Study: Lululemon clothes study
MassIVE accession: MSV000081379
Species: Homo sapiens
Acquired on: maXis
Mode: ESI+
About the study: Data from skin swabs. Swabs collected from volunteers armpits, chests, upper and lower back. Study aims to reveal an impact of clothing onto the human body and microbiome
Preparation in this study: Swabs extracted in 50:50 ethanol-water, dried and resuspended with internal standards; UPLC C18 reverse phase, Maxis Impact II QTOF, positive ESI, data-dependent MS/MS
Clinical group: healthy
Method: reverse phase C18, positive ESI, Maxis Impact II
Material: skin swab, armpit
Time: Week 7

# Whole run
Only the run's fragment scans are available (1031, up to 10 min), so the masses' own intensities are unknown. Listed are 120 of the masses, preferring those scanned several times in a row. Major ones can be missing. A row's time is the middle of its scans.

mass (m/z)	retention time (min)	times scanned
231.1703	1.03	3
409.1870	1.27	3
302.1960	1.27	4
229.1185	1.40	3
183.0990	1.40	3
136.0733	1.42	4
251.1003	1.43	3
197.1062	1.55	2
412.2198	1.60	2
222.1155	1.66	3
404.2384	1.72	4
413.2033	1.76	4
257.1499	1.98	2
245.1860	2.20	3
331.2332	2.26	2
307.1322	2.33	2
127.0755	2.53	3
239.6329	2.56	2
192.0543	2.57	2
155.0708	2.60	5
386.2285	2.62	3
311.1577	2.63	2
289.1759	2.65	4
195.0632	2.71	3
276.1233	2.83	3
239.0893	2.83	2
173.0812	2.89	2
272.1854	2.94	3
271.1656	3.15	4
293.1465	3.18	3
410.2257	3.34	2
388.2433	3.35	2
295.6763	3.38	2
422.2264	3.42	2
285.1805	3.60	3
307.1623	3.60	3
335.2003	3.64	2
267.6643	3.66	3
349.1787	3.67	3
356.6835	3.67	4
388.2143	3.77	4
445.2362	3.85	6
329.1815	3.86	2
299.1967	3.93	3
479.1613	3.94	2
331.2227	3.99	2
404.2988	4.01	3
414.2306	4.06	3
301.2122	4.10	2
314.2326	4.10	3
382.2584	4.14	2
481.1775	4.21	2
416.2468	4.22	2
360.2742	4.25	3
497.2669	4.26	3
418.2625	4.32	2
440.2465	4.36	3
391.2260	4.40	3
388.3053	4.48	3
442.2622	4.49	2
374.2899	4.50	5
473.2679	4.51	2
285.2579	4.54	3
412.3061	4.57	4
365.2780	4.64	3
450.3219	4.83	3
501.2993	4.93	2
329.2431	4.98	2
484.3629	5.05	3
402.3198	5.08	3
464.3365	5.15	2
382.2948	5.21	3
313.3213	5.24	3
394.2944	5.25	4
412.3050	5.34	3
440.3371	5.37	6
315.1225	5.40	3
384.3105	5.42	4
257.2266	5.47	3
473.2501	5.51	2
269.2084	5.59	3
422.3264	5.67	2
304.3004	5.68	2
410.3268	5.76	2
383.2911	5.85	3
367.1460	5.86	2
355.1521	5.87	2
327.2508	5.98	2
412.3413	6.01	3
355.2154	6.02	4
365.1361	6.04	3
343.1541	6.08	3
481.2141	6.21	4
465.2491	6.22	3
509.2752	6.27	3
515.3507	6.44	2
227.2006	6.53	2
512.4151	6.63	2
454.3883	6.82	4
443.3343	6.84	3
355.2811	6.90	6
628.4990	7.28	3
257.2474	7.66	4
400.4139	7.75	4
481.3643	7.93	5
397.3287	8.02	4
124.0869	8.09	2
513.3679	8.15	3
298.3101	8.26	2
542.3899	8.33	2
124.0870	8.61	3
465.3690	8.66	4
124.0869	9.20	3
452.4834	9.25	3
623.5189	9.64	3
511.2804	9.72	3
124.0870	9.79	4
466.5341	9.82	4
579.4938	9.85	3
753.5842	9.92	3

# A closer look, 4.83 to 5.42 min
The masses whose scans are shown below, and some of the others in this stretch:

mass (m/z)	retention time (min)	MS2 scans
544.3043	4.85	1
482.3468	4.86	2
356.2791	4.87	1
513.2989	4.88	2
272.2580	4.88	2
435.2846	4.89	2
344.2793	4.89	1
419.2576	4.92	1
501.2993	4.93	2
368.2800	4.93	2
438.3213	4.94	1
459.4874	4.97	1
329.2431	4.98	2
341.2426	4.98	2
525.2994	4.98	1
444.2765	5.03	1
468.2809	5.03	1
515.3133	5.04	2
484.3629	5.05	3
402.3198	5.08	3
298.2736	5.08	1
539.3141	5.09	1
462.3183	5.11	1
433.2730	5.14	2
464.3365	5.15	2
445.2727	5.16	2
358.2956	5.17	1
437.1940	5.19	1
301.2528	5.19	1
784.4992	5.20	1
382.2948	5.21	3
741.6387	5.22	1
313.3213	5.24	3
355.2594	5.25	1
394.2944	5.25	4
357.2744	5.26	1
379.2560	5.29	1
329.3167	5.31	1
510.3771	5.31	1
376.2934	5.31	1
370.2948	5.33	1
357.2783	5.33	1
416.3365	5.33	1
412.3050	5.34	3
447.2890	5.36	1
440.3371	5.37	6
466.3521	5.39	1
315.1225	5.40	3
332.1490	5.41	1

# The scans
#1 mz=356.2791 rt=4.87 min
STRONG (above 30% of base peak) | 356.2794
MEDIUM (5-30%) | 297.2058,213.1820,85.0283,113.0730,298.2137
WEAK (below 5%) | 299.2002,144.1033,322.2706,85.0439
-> Fragments are those of a acylcarnitine. Mass fits CAR 13:1, C20H37NO4, as [M+H]+.
Assigned peaks: 85.0283: C4H5O2+; 144.1033: C7H14NO2+; 297.2058: C17H29O4+ (C3H9N lost); 356.2794: precursor

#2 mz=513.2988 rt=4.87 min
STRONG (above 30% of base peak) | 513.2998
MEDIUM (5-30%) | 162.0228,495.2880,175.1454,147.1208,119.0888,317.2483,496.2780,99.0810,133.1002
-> Tentative composition C26H45N2O6S+.
Assigned peaks: 99.0810: C6H11O+; 119.0888: C6H15S+; 133.1002: C10H13+; 147.1208: C8H19S+; 162.0228: C5H8NO3S+; 175.1454: C8H19N2O2+; 495.2880: C26H43N2O5S+ (H2O lost); 496.2780: C26H42NO6S+ (NH3 lost); 513.2998: precursor

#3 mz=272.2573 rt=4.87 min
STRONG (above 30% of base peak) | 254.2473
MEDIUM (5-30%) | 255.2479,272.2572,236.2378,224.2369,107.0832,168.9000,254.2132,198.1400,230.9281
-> The ion is C16H34NO2+.
Assigned peaks: 224.2369: C15H30N+ (CH4O2 lost); 236.2378: C16H30N+ (2 H2O lost); 254.2473: C16H32NO+ (H2O lost); 272.2572: precursor

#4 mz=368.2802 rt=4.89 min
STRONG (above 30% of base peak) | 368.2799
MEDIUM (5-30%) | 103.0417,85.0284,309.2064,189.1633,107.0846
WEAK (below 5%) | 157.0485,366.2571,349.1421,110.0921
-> Tentative composition C21H38NO4+.

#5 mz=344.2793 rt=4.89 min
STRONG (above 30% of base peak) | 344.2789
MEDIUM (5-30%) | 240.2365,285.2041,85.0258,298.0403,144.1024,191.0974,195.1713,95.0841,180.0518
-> Tentative composition C19H38NO4+.

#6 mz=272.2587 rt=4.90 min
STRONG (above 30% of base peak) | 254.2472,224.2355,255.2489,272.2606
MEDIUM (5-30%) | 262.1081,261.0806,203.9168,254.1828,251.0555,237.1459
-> The ion is C16H34NO2+. Some main peaks are unassigned, so the spectrum may be mixed.

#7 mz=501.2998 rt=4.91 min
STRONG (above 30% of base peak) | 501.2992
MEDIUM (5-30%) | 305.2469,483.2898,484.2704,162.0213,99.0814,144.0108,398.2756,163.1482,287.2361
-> Losses from the precursor: NH3 to 484.2704, H2O to 483.2898. Ranked ion formulas (unconfirmed): C25H45N2O6S+ 0.67. If C25H45N2O6S+: fragments: 484.2704 C25H42NO6S+, 483.2898 C25H43N2O5S+, 398.2756 C22H40NO3S+, 163.1482 C12H19+, 162.0213 C5H8NO3S+, 144.0108 C5H6NO2S+, 99.0814 C6H11O+. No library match.

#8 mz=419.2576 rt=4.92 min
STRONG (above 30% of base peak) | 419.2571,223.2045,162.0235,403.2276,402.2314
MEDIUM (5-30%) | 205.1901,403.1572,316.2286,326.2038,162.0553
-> Losses from the precursor: NH3 to 402.2314. Ranked ion formulas (unconfirmed): C20H39N2O5S+ 0.25. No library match.

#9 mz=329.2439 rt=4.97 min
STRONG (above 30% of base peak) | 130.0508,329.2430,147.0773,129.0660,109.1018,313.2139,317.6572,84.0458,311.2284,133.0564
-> C17H33N2O4+; most likely C17H32N2O4 as [M+H]+. No structure assigned.

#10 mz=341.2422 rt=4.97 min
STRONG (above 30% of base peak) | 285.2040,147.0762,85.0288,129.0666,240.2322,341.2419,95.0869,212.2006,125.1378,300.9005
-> Tentative composition C18H33N2O4+.

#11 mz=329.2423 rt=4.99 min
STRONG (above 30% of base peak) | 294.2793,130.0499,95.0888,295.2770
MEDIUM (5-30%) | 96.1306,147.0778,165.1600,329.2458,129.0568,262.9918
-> The ion is C17H33N2O4+. A better scan would help confirm this. Some main peaks are unassigned, so the spectrum may be mixed.

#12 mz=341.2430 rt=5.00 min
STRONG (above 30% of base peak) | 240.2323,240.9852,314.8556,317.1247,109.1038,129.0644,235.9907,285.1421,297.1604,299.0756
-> Tentative composition C18H33N2O4+. A better scan would help confirm this. Some main peaks are unassigned, so the spectrum may be mixed.

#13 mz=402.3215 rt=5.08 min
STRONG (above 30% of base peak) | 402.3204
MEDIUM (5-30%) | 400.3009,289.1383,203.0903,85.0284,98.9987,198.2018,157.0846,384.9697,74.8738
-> acylcarnitine; CAR 15:0;O; C22H43NO5; [M+H]+. The places of the oxygens and of any double bond are not determined.
Assigned peaks: 85.0284: C4H5O2+; 157.0846: C8H13O3+; 203.0903: C9H15O5+; 402.3204: precursor

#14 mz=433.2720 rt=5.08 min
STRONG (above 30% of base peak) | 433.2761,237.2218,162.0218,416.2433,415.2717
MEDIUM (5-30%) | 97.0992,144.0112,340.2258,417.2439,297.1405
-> Level 4: C24H34F2N4O | [M+H]+.
Assigned peaks: 237.2218: C16H29O+; 415.2717: C24H33F2N4+ (H2O lost); 433.2761: precursor

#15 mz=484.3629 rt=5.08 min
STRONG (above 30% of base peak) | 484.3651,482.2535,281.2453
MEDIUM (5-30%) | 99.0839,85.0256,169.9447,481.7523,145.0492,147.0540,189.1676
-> No confident formula. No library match.

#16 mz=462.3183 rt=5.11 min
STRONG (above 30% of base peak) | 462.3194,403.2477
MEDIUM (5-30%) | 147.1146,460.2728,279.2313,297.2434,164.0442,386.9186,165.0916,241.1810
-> Losses from the precursor: C3H9N to 403.2477. No confident formula. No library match.

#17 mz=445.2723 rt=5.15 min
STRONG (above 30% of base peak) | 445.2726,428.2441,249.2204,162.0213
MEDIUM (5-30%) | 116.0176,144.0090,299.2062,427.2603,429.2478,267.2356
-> Losses from the precursor: NH3 to 428.2441, H2O to 427.2603. No confident formula. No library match.

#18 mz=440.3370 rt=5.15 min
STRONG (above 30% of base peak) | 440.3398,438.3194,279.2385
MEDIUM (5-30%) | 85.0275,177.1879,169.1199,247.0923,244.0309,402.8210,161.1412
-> Tentative composition C25H46NO5+. Some main peaks are unassigned, so the spectrum may be mixed.

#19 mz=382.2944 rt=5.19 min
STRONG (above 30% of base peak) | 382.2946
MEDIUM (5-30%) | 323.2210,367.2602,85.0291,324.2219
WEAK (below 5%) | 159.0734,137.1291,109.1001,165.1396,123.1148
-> Tentative composition C22H40NO4+.

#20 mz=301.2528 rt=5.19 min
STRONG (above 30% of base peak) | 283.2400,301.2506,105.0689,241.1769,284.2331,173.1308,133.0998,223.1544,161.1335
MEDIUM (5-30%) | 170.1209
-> Tentative composition C21H33O+. Some main peaks are unassigned, so the spectrum may be mixed.

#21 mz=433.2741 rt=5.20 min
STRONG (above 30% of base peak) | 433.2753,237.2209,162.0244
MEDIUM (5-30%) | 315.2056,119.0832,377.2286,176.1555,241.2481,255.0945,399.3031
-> No confident formula. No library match.

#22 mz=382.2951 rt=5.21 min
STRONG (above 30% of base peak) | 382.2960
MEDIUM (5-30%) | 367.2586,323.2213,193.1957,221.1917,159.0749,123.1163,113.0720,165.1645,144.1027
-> Tentative composition C22H40NO4+.

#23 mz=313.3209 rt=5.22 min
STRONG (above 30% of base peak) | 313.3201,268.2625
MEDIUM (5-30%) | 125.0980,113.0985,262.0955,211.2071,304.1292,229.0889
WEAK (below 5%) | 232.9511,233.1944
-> Likely N-[3-(dimethylamino)propyl]tetradecanamide, CCCCCCCCCCCCCC(=O)NCCCN(C)C or a close isomer (C19H40N2O, [M+H]+). Likely class: Fatty Acyls.
Assigned peaks: 125.0980: C8H13O+; 211.2071: C14H27O+; 268.2625: C17H34NO+ (C2H7N lost); 313.3201: precursor

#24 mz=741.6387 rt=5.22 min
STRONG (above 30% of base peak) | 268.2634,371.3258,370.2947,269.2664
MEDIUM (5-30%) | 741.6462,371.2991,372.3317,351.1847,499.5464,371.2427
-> Tentative composition C42H85N4O6+. A better scan would help confirm this.
Assigned peaks: 268.2634: C17H34NO+; 370.2947: C21H40NO4+; 371.3258: C21H43N2O3+; 741.6462: precursor

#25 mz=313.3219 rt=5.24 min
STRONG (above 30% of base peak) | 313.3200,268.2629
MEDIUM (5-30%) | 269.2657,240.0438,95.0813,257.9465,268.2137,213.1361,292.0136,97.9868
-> C19H41N2O+; most likely C19H40N2O as [M+H]+. No structure assigned. A better scan would help confirm this.
Assigned peaks: 268.2629: C17H34NO+ (C2H7N lost); 313.3200: precursor

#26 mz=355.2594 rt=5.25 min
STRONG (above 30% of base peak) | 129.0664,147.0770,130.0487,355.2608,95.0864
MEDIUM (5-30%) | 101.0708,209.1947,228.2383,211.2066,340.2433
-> The ion is C19H35N2O4+. Likely class: Carboxylic acids and derivatives.
Assigned peaks: 95.0864: C7H11+; 101.0708: C4H9N2O+; 129.0664: C5H9N2O2+; 130.0487: C5H8NO3+; 147.0770: C5H11N2O3+; 211.2066: C14H27O+; 355.2608: precursor

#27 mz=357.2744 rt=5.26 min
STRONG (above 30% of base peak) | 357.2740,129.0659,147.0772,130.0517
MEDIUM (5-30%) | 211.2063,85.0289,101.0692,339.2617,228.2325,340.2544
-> C19H37N2O4+; most likely C19H36N2O4 as [M+H]+. No structure assigned. Likely class: Carboxylic acids and derivatives.
Chance of each structure for C19H36N2O4 [M+H]+: Gln-C14:0, CCCCCCCCCCCCCC(=O)NC(CCC(N)=O)C(=O)O 0.10; other 0.90
Assigned peaks: 85.0289: C4H5O2+; 101.0692: C4H9N2O+; 129.0659: C5H9N2O2+; 130.0517: C5H8NO3+; 147.0772: C5H11N2O3+; 211.2063: C14H27O+; 228.2325: C14H30NO+; 339.2617: C19H35N2O3+ (H2O lost); 357.2740: precursor

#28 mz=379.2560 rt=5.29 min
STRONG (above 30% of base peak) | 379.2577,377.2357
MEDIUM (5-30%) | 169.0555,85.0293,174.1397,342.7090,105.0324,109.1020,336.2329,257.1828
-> Appears at about the same time as scan 27, and the two masses fit one molecule, C19H36N2O4, as [M+H]+ there and [M+Na]+ here. That would make the ion C19H36N2NaO4+.

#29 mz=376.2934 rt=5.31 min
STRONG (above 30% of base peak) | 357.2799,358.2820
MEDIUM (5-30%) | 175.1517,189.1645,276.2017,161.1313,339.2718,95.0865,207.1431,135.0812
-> Losses from the precursor: H2O to 358.2820. Ranked ion formulas (unconfirmed): C22H38N3O2+ 0.76. The first would be C22H37N3O2 as [M+H]+. If C22H38N3O2+: peaks explained: 358.2820 C22H36N3O+, 189.1645 C14H21+, 161.1313 C12H17+, 135.0812 C9H11O+, 95.0865 C7H11+. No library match.

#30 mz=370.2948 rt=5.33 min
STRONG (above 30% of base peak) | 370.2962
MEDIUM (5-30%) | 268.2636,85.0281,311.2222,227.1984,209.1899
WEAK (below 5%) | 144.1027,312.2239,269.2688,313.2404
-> [M+H]+ of CAR 14:1, C21H39NO4 (rule-based lipid annotation).
Assigned peaks: 85.0281: C4H5O2+; 144.1027: C7H14NO2+; 209.1899: C14H25O+; 227.1984: C14H27O2+; 268.2636: C17H34NO+; 311.2222: C18H31O4+ (C3H9N lost); 370.2962: precursor

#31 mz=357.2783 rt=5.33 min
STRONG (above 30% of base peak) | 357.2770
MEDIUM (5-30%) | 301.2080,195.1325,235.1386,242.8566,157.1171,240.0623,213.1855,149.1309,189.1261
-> Tentative composition C19H37N2O4+. A better scan would help confirm this.

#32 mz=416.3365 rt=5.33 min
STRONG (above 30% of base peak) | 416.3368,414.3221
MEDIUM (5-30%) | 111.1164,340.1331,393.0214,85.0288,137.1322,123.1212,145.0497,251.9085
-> By mass alone: 111.1164 C8H15+. Ranked ion formulas (unconfirmed): C23H46NO5+ 0.35. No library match.

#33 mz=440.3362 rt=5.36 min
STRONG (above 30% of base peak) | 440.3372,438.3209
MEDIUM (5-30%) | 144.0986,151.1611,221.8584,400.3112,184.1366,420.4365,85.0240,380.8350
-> Tentative composition C25H46NO5+. Some main peaks are unassigned, so the spectrum may be mixed.

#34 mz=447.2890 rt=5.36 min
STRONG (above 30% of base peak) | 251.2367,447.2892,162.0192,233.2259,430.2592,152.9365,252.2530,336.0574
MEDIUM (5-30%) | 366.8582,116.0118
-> Ranked ion formulas (unconfirmed): C22H43N2O5S+ 0.08. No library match.

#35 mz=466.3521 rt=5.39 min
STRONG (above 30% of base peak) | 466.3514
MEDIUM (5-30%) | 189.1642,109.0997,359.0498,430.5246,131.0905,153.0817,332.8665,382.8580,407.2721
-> Tentative composition C27H48NO5+.

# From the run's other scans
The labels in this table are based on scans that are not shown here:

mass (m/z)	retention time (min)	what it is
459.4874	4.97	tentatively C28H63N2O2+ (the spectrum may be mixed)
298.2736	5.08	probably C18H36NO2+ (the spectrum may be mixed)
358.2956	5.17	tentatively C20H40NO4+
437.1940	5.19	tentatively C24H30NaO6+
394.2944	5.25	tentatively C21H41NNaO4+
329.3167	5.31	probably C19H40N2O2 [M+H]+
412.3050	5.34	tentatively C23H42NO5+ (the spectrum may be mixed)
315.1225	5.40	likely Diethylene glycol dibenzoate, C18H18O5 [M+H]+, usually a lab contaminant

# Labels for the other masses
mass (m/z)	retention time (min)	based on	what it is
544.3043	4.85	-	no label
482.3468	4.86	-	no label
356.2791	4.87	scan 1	CAR 13:1, C20H37NO4 [M+H]+
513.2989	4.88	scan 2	tentatively C26H45N2O6S+
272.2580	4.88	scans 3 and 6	C16H34NO2+
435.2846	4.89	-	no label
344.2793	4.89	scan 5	tentatively C19H38NO4+
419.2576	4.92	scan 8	no label
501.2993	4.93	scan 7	no label
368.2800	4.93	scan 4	tentatively C21H38NO4+
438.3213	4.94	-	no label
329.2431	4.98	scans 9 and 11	probably C17H32N2O4 [M+H]+
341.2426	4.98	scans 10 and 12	tentatively C18H33N2O4+
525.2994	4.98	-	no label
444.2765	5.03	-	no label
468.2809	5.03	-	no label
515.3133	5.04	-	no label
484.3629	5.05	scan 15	no label
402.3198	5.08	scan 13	CAR 15:0;O, C22H43NO5 [M+H]+
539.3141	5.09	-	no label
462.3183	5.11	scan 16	no label
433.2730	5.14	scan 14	probably C24H34F2N4O [M+H]+
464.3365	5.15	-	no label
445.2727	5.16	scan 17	no label
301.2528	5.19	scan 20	tentatively C21H33O+ (the spectrum may be mixed)
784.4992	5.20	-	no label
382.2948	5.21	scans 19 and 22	tentatively C22H40NO4+
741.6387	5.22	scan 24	tentatively C42H85N4O6+
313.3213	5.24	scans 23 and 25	likely N-[3-(dimethylamino)propyl]tetradecanamide or an isomer, C19H40N2O [M+H]+, usually a lab contaminant
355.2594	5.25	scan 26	C19H35N2O4+
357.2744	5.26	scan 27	probably C19H36N2O4 [M+H]+
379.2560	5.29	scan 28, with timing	probably [M+Na]+ of the molecule that gives 357.2744 (C19H36N2O4)
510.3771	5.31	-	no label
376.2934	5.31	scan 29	no label
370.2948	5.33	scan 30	CAR 14:1, C21H39NO4 [M+H]+
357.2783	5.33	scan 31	tentatively C19H37N2O4+
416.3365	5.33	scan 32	no label
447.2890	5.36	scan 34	no label
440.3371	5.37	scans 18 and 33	tentatively C25H46NO5+ (the spectrum may be mixed)
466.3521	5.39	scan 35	tentatively C27H48NO5+
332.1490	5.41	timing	probably [M+NH4]+ of the molecule that gives 315.1225 (likely Diethylene glycol dibenzoate), usually a lab contaminant

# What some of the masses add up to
- At 5.26 min, 2 masses probably come from one molecule, C19H36N2O4: 357.2744 [M+H]+ and 379.2560 [M+Na]+.
- At 5.40 min, 2 masses probably come from one molecule, likely Diethylene glycol dibenzoate (C18H18O5), usually a lab contaminant: 315.1225 [M+H]+ and 332.1490 [M+NH4]+.